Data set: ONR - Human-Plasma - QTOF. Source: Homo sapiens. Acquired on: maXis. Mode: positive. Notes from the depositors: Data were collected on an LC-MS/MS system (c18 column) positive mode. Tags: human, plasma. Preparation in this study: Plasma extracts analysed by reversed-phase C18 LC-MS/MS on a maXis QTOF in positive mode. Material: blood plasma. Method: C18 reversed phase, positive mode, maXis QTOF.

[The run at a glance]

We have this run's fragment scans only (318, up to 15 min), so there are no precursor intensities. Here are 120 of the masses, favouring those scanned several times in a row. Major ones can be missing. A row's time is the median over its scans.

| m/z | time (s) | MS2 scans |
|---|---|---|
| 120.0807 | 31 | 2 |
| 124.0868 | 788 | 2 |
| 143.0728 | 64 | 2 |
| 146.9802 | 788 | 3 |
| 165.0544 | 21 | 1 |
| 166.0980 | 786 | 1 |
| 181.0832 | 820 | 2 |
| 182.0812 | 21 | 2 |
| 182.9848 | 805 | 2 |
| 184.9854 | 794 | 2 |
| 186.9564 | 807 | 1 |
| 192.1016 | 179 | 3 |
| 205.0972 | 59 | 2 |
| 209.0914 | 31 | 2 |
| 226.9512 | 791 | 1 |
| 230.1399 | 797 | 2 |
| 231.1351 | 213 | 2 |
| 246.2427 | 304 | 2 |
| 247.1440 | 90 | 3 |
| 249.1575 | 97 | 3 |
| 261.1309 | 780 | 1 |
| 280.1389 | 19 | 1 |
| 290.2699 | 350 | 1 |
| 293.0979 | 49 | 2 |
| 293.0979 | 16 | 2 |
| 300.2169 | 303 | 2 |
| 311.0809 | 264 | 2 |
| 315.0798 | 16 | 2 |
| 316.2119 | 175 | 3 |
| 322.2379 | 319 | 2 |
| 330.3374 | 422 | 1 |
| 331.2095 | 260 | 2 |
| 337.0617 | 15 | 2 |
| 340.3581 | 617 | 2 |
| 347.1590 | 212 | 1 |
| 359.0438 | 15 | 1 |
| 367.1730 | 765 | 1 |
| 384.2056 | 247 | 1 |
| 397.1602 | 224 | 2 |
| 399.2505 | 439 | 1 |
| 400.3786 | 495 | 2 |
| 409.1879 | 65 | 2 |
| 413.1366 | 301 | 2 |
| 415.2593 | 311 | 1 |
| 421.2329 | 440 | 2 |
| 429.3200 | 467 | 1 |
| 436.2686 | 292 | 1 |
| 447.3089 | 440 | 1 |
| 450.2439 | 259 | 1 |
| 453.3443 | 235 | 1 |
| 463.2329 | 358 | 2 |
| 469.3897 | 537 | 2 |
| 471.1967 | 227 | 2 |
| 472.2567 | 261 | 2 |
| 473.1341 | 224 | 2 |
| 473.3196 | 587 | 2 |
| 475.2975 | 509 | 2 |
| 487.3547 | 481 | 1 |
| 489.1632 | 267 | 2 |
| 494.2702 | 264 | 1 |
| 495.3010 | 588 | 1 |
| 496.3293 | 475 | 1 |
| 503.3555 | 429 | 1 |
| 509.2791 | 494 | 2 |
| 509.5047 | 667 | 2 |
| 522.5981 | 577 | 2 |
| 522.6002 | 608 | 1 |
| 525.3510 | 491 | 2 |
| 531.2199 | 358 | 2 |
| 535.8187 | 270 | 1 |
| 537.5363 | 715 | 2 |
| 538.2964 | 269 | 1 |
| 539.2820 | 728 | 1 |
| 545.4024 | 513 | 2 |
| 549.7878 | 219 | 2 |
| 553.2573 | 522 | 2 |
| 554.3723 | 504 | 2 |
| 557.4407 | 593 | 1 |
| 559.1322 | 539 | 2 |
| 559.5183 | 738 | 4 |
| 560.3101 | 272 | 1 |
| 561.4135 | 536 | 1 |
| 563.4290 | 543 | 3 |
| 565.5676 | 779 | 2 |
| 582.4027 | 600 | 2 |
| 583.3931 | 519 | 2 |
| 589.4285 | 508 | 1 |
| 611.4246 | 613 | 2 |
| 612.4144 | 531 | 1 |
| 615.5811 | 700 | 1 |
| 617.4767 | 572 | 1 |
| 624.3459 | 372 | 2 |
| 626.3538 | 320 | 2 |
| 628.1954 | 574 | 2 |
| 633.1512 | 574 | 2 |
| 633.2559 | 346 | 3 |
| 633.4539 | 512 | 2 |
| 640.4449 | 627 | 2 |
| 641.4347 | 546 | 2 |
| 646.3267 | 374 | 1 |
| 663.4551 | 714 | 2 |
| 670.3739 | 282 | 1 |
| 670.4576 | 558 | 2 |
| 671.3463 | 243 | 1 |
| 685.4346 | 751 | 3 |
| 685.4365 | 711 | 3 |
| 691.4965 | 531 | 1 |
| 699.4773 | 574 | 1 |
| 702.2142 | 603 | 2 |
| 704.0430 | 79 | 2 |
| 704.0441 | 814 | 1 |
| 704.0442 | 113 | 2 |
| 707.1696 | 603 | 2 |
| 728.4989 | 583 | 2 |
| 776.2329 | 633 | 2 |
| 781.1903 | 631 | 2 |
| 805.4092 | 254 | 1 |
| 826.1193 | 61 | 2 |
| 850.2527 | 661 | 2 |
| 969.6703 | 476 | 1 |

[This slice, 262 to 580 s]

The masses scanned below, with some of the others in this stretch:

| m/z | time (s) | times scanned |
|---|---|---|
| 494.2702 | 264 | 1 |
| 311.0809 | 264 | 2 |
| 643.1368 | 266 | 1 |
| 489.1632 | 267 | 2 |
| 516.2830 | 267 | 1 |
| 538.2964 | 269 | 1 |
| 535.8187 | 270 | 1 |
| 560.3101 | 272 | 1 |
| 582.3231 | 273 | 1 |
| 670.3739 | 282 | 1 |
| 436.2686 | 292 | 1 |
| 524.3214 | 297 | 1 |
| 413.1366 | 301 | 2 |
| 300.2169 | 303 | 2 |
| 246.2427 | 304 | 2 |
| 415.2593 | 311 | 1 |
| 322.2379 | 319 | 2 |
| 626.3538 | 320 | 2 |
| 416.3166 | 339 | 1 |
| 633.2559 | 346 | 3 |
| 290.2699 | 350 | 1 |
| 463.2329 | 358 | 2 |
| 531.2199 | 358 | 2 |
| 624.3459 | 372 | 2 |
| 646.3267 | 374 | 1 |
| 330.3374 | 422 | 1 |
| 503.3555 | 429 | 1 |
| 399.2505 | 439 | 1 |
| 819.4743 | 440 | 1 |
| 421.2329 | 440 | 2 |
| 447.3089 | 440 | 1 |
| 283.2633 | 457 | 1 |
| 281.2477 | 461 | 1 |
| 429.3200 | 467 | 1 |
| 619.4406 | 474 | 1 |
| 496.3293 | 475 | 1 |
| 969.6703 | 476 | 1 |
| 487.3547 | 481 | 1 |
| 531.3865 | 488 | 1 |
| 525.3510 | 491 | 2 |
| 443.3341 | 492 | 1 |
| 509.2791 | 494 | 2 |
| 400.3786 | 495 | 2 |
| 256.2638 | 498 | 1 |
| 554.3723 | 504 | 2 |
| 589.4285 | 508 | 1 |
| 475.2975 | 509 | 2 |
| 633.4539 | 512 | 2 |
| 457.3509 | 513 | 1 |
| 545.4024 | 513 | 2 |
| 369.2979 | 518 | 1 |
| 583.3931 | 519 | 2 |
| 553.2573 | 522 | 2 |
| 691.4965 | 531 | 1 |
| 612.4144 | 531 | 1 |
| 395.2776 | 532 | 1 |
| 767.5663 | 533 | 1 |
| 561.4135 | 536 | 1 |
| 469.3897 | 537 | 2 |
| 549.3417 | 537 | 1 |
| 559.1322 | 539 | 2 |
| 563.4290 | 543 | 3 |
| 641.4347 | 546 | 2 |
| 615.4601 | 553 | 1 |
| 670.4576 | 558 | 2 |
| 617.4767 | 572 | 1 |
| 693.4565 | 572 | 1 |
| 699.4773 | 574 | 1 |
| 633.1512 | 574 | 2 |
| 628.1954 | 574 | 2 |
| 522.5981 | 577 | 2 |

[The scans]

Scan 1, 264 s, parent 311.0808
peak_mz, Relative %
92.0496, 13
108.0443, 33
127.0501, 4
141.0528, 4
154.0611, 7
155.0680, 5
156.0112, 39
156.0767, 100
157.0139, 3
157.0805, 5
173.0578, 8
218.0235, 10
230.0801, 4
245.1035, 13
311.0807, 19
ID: Likely Sulfadimethoxine, COc1cc(NS(=O)(=O)c2ccc(N)cc2)nc(OC)n1 (C12H14N4O4S, [M+H]+). Likely class: Benzene and substituted derivatives.
Annotated peaks:
- 92.0496 = C6H6N+ (*c1ccc(N)cc1)
- 108.0443 = C6H6NO+
- 154.0611 = C6H8N3O2+ (*Nc1cc(OC)nc(OC)n1)
- 156.0112 = C6H6NO2S+ (*S(=O)(=O)c1ccc(N)cc1)
- 156.0767 = C6H10N3O2+ (*Nc1cc(OC)nc(OC)n1)
- 218.0235 = C6H8N3O4S+ (*S(=O)(=O)Nc1cc(OC)nc(OC)n1)
- 245.1035 = C12H13N4O2+ loss of H2O2S
- 311.0807 = C12H15N4O4S+ precursor
Candidates for C12H14N4O4S [M+H]+, with the chance of each:
- Sulfadimethoxine, COc1cc(NS(=O)(=O)c2ccc(N)cc2)nc(OC)n1 (79%)
- sulphamoprine, COc1cc(OC)nc(NS(=O)(=O)c2ccc(N)cc2)n1 (9%)
- Sulfadoxine, COc1ncnc(NS(=O)(=O)c2ccc(N)cc2)c1OC (5%)
- other (7%)

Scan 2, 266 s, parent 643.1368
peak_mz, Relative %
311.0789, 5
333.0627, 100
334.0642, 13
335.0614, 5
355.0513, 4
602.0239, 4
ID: Appears at about the same time as scan 1, and the two masses fit one molecule, C12H14N4O4S, as [M+H]+ there and [2M+Na]+ here. The ion is then C24H28N8NaO8S2+.

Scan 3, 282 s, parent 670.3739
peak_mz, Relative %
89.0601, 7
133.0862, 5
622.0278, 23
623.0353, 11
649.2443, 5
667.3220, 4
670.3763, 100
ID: By mass alone: 133.0862 C6H13O3+, 89.0601 C4H9O2+. Commonly read as 133.0862 (polyethylene glycol unit), 89.0601 (polyethylene glycol unit), though other structures fit.

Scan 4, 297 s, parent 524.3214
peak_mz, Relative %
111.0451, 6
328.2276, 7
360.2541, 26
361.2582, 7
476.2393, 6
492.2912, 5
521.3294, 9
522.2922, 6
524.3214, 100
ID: Tentative composition C28H46NO8+. This scan alone may not settle the call.

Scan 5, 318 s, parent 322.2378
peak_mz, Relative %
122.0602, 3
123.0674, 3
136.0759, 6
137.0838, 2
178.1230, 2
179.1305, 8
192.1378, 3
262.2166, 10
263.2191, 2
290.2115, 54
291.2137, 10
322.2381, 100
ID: [M+H]+ of C19H31NO3; a weak lead is methyl 12-(5-hydroxy-6-methyl-2-pyridinyl)dodecanoate, COC(=O)CCCCCCCCCCCc1ccc(O)c(C)n1 or something close to it.
Annotated peaks:
- 122.0602 = C7H8NO+
- 136.0759 = C8H10NO+
- 179.1305 = C11H17NO+•
- 192.1378 = C12H18NO+
- 262.2166 = C17H28NO+ loss of C2H4O2
- 290.2115 = C18H28NO2+ loss of CH4O
- 322.2381 = C19H32NO3+ precursor
Candidates for C19H31NO3 [M+H]+, with the chance of each:
- methyl 12-(5-hydroxy-6-methyl-2-pyridinyl)dodecanoate, COC(=O)CCCCCCCCCCCc1ccc(O)c(C)n1 (27%)
- other (73%)

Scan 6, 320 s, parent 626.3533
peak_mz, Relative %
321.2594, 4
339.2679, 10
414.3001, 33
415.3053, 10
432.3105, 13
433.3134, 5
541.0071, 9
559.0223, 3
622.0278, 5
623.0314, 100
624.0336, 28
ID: C32H52NO11+; most likely C32H51NO11 as [M+H]+. No structure assigned. Much of the strong signal is not assigned to this ion.

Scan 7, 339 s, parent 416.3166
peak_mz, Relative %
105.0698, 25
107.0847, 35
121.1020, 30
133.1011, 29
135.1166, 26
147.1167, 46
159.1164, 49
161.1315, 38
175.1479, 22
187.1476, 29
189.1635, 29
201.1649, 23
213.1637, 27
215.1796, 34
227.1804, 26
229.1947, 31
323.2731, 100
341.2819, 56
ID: Likely Glycolithocholic acid, CC(CCC(=O)NCC(=O)O)C1CCC2C3CCC4CC(O)CCC4(C)C3CCC12C or a close isomer (C26H43NO4, [M+H-H2O]+).
Annotated peaks:
- 105.0698 = C8H9+
- 107.0847 = C8H11+
- 121.1020 = C9H13+
- 133.1011 = C10H13+
- 135.1166 = C10H15+
- 147.1167 = C11H15+
- 159.1164 = C12H15+
- 161.1315 = C12H17+
- 175.1479 = C13H19+
- 187.1476 = C14H19+
- 189.1635 = C14H21+
- 213.1637 = C16H21+
- 215.1796 = C16H23+
- 229.1947 = C17H25+
- 323.2731 = C24H35+ loss of C2H7NO3
Candidates, with the chance of each:
- Glycolithocholic acid, CC(CCC(=O)NCC(=O)O)C1CCC2C3CCC4CC(O)CCC4(C)C3CCC12C as [M+H-H2O]+ (31%)
- CC(CCC(=O)NCC(=O)O)C1CCC2C3CCC4CC=CCC4(C)C3CCC12C as [M+H]+ (in silico) (3%)
- other (66%)

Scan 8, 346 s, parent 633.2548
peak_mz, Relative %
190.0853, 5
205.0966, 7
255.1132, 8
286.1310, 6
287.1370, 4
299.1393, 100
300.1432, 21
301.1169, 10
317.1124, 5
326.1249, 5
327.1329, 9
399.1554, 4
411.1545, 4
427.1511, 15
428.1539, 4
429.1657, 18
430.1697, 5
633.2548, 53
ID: Tentative composition C33H37N4O9+.
Annotated peaks:
- 190.0853 = C11H12NO2+
- 205.0966 = C11H13N2O2+
- 255.1132 = C15H15N2O2+
- 299.1393 = C17H19N2O3+
- 301.1169 = C16H17N2O4+
- 317.1124 = C16H17N2O5+
- 327.1329 = C18H19N2O4+
- 411.1545 = C22H23N2O6+
- 427.1511 = C22H23N2O7+
- 429.1657 = C22H25N2O7+
- 633.2548 = C33H37N4O9+ precursor

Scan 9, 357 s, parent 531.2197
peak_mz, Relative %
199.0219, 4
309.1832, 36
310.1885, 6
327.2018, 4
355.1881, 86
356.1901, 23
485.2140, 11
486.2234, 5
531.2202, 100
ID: C26H36NaO10+; most likely C26H36O10 as [M+Na]+. No structure assigned.
Annotated peaks:
- 199.0219 = C6H8NaO6+
- 309.1832 = C19H26NaO2+
- 327.2018 = C14H31O8+
- 355.1881 = C20H28NaO4+
- 485.2140 = C25H34NaO8+ loss of CH2O2
- 531.2202 = C26H36NaO10+ precursor

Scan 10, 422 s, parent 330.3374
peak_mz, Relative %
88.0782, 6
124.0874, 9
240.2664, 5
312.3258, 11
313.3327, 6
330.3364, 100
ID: Ion formula C20H44NO2+; adduct and structure open.

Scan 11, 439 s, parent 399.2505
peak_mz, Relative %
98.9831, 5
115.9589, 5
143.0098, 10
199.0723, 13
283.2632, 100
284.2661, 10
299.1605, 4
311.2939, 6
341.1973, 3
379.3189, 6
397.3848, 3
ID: Tentative composition C18H40O7P+. Much of the strong signal is not assigned to this ion.

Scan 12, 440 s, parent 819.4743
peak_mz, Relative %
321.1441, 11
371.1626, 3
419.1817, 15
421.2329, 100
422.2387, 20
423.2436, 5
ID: Tentative composition C36H78NaO14P2+.
Annotated peaks:
- 321.1441 = C12H27NaO6P+

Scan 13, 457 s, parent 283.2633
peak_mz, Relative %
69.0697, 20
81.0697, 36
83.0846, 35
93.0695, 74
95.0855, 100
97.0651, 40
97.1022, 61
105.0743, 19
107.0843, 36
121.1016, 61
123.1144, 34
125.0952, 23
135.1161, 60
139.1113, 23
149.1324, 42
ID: C18H35O2+; most likely C18H34O2 as [M+H]+. No structure assigned.
Annotated peaks:
- 69.0697 = C5H9+
- 81.0697 = C6H9+
- 83.0846 = C6H11+
- 93.0695 = C7H9+
- 95.0855 = C7H11+
- 97.0651 = C6H9O+
- 121.1016 = C9H13+
- 125.0952 = C8H13O+
- 135.1161 = C10H15+
- 139.1113 = C9H15O+
- 149.1324 = C11H17+

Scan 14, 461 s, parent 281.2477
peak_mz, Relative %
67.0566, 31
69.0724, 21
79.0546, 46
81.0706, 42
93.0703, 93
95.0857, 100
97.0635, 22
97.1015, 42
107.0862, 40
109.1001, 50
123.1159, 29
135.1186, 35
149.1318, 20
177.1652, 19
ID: C18H33O2+; most likely C18H32O2 as [M+H]+. No structure assigned.
Annotated peaks:
- 79.0546 = C6H7+
- 81.0706 = C6H9+
- 93.0703 = C7H9+
- 95.0857 = C7H11+
- 97.1015 = C7H13+
- 107.0862 = C8H11+
- 123.1159 = C9H15+
- 149.1318 = C11H17+

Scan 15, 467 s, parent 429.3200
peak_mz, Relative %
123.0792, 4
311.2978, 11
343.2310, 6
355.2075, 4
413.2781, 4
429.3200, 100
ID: Tentative composition C24H45O6+. This scan alone may not settle the call.

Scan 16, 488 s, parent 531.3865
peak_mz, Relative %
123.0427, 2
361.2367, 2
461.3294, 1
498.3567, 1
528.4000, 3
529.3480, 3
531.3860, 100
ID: Tentative composition C27H56NaO8+. This ion alone may not settle the call.

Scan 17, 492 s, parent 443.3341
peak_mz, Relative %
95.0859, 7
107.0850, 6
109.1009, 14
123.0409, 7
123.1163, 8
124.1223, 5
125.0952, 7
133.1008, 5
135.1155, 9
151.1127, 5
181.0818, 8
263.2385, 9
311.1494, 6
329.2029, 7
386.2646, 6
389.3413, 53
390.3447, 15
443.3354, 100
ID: By mass alone: 133.1008 C10H13+, 123.1163 C9H15+, 109.1009 C8H13+, 107.0850 C8H11+, 95.0859 C7H11+.

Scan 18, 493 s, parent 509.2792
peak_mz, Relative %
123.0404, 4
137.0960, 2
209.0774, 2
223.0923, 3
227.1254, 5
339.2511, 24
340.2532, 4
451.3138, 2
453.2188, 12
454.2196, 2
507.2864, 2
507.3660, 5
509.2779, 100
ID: Tentative composition C29H43NaO4P+. This ion alone may not settle the call.

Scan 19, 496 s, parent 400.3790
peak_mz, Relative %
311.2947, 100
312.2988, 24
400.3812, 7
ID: [M]+ of C24H50NO3; a weak lead is 2-hydroxyethyl-dimethyl-(2-octadecanoyloxyethyl)azanium, CCCCCCCCCCCCCCCCCC(=O)OCC[N+](C)(C)CCO or something close to it.
Annotated peaks:
- 311.2947 = C20H39O2+ loss of C4H11NO
- 400.3812 = C24H50NO3+ precursor

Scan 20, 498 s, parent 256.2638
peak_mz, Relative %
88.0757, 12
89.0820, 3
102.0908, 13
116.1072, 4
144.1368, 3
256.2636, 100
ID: Likely Palmitamide, CCCCCCCCCCCCCCCC(N)=O or a close isomer (C16H33NO, [M+H]+).
Annotated peaks:
- 88.0757 = C4H10NO+
- 102.0908 = C5H12NO+
- 116.1072 = C6H14NO+
- 256.2636 = C16H34NO+ precursor

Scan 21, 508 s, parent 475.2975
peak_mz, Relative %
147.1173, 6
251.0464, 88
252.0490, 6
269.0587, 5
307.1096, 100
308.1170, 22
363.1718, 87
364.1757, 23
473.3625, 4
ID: C28H44O4P+; most likely C28H43O4P as [M+H]+. No structure assigned.
Annotated peaks:
- 147.1173 = C11H15+
- 251.0464 = C12H12O4P+
- 307.1096 = C16H20O4P+
- 308.1170 = C16H21O4P+•
- 363.1718 = C20H28O4P+

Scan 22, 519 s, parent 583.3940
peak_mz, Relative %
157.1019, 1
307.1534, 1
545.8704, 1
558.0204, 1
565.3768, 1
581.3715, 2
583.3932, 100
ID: Tentative composition C34H56NaO6+. This scan alone may not settle the call.

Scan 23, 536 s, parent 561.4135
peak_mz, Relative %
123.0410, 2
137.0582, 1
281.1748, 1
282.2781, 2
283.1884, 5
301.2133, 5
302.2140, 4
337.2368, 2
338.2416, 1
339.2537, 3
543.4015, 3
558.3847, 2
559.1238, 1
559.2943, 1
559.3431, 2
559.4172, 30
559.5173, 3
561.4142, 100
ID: Tentative composition C34H57O6+. This scan alone may not settle the call.

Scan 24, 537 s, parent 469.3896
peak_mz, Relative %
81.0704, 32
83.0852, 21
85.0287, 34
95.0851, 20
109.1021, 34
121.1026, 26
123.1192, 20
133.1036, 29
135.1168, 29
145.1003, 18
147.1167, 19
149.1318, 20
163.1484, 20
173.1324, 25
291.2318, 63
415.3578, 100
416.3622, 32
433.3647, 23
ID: Tentative composition C28H53O5+. This scan alone may not settle the call.
Annotated peaks:
- 81.0704 = C6H9+
- 83.0852 = C6H11+
- 85.0287 = C4H5O2+
- 95.0851 = C7H11+
- 109.1021 = C8H13+
- 135.1168 = C10H15+
- 145.1003 = C11H13+
- 147.1167 = C11H15+
- 149.1318 = C11H17+
- 163.1484 = C12H19+
- 173.1324 = C13H17+
- 415.3578 = C28H47O2+ loss of 3 H2O
Candidates for C28H52O5 [M+H]+, with the chance of each:
- CC(CCCC(C)(O)CCCC(C)C(=O)O)CCCC1(C)CCC2CC(O)C(C)C(C)C2O1 (10%)
- other (90%)

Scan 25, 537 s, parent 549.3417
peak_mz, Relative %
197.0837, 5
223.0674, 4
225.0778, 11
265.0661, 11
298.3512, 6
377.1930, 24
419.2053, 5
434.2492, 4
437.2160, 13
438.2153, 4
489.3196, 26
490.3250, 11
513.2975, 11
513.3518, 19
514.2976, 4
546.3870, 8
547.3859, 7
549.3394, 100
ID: Neutral losses: C2H4O2 to 489.3196.

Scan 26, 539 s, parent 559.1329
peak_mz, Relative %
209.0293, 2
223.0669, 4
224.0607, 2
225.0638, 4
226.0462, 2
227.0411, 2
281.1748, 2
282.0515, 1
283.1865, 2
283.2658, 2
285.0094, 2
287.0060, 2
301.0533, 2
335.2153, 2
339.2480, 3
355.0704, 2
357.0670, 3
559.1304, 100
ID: Likely siloxane background ion. This scan alone may not settle the call.

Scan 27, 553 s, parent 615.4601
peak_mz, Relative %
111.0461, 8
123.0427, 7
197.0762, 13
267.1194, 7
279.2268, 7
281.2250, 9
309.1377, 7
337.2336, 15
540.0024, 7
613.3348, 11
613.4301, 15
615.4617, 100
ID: Tentative composition C36H64NaO6+. This scan alone may not settle the call.

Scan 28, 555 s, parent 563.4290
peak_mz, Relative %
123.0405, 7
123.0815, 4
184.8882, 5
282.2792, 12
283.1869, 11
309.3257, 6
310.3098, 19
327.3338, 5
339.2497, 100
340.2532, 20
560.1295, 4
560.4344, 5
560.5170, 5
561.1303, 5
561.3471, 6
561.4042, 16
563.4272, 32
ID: C32H60NaO6+; most likely C32H60O6 as [M+Na]+. No structure assigned. This scan alone may not settle the call.
Annotated peaks:
- 283.1869 = C14H28NaO4+
- 339.2497 = C18H36NaO4+
- 563.4272 = C32H60NaO6+ precursor

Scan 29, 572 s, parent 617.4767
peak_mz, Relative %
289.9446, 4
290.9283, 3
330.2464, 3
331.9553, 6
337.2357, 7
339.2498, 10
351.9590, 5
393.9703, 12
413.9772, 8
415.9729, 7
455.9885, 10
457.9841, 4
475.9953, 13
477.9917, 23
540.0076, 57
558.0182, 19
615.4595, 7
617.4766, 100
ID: Tentative composition C36H66NaO6+. This scan alone may not settle the call. Much of the strong signal is not assigned to this ion.

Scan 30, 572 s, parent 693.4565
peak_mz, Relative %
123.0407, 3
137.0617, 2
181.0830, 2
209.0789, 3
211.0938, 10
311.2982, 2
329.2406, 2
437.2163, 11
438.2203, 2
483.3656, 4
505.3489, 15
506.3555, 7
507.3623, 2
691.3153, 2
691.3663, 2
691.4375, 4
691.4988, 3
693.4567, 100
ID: Tentative composition C37H66NaO10+.
Annotated peaks:
- 123.0407 = C5H8NaO2+
- 181.0830 = C8H14NaO3+
- 209.0789 = C9H14NaO4+
- 211.0938 = C9H16NaO4+
- 437.2163 = C21H34NaO8+
- 505.3489 = C28H50NaO6+
- 693.4567 = C37H66NaO10+ precursor

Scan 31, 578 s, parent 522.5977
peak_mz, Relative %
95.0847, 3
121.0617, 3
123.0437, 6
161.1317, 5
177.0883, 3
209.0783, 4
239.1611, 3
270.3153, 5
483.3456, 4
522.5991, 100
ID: Tentative composition C36H76N+.

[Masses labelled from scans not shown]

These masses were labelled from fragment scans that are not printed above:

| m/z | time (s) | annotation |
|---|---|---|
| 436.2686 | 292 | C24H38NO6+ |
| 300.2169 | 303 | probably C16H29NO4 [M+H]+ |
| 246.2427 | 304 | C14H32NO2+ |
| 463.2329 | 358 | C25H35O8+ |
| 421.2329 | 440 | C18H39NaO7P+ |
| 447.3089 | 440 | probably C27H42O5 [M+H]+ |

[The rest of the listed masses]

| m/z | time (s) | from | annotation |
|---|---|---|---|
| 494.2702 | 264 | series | likely an ethoxylated polymer, in a series with steps of C2H4O |
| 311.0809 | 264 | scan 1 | likely Sulfadimethoxine, C12H14N4O4S [M+H]+, often an added standard |
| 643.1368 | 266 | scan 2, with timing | probably [2M+Na]+ of the molecule that gives 311.0809 (likely Sulfadimethoxine), often an added standard |
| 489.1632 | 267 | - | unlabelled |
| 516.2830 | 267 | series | likely an ethoxylated polymer, in a series with steps of C2H4O |
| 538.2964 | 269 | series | likely an ethoxylated polymer, in a series with steps of C2H4O |
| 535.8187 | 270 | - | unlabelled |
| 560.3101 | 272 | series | likely an ethoxylated polymer, in a series with steps of C2H4O |
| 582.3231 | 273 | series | likely an ethoxylated polymer, in a series with steps of C2H4O |
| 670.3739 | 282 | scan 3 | unlabelled |
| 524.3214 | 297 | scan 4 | tentatively C28H46NO8+ |
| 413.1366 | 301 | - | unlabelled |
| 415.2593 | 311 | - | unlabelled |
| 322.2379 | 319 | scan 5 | tentatively methyl 12-(5-hydroxy-6-methyl-2-pyridinyl)dodecanoate or an isomer, C19H31NO3 [M+H]+ |
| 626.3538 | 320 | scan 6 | probably C32H51NO11 [M+H]+ (the spectrum may be mixed) |
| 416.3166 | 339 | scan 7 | likely Glycolithocholic acid or an isomer, C26H43NO4 [M+H-H2O]+ |
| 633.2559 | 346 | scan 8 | tentatively C33H37N4O9+ |
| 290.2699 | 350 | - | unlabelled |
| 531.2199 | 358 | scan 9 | probably C26H36O10 [M+Na]+ |
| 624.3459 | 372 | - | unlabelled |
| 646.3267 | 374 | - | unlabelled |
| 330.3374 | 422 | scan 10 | probably C20H44NO2+ |
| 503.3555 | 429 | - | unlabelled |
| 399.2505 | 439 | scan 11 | tentatively C18H40O7P+ (the spectrum may be mixed) |
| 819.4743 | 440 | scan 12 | tentatively C36H78NaO14P2+ |
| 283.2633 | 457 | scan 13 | probably C18H34O2 [M+H]+ |
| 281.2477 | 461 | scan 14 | probably C18H32O2 [M+H]+ |
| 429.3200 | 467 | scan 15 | tentatively C24H45O6+ |
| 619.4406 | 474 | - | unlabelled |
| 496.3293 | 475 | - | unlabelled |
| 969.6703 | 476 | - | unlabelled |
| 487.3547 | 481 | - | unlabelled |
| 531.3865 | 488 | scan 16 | tentatively C27H56NaO8+ |
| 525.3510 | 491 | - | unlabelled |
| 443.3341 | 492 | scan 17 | unlabelled |
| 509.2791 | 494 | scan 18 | tentatively C29H43NaO4P+ |
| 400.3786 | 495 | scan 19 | tentatively 2-hydroxyethyl-dimethyl-(2-octadecanoyloxyethyl)azanium or an isomer, C24H50NO3 [M]+, usually a lab contaminant |
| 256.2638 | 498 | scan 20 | likely Palmitamide or an isomer, C16H33NO [M+H]+, usually a lab contaminant |
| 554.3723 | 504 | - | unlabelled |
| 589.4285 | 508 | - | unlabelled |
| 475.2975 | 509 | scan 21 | probably C28H43O4P [M+H]+ |
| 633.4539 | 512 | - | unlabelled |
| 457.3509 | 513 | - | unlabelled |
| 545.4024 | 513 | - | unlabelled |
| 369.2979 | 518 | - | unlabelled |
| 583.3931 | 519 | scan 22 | tentatively C34H56NaO6+ |
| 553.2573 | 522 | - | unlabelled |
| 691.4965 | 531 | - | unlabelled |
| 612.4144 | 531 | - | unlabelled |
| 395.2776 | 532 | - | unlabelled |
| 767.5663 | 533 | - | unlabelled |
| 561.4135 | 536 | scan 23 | tentatively C34H57O6+ |
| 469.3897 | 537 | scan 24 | tentatively C28H53O5+ |
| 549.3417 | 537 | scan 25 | unlabelled |
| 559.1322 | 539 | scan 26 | probably a siloxane background ion |
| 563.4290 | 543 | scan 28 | probably C32H60O6 [M+Na]+ |
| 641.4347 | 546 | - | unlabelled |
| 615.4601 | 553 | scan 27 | tentatively C36H64NaO6+ |
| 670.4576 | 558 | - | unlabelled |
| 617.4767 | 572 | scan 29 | tentatively C36H66NaO6+ (the spectrum may be mixed) |
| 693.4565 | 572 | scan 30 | tentatively C37H66NaO10+ |
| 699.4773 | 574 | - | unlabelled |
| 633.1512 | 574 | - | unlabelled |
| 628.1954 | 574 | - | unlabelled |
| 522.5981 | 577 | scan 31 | tentatively C36H76N+ |

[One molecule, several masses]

- At 264 s, 2 masses probably come from one molecule, likely Sulfadimethoxine (C12H14N4O4S), often an added standard: 311.0809 [M+H]+ and 643.1368 [2M+Na]+.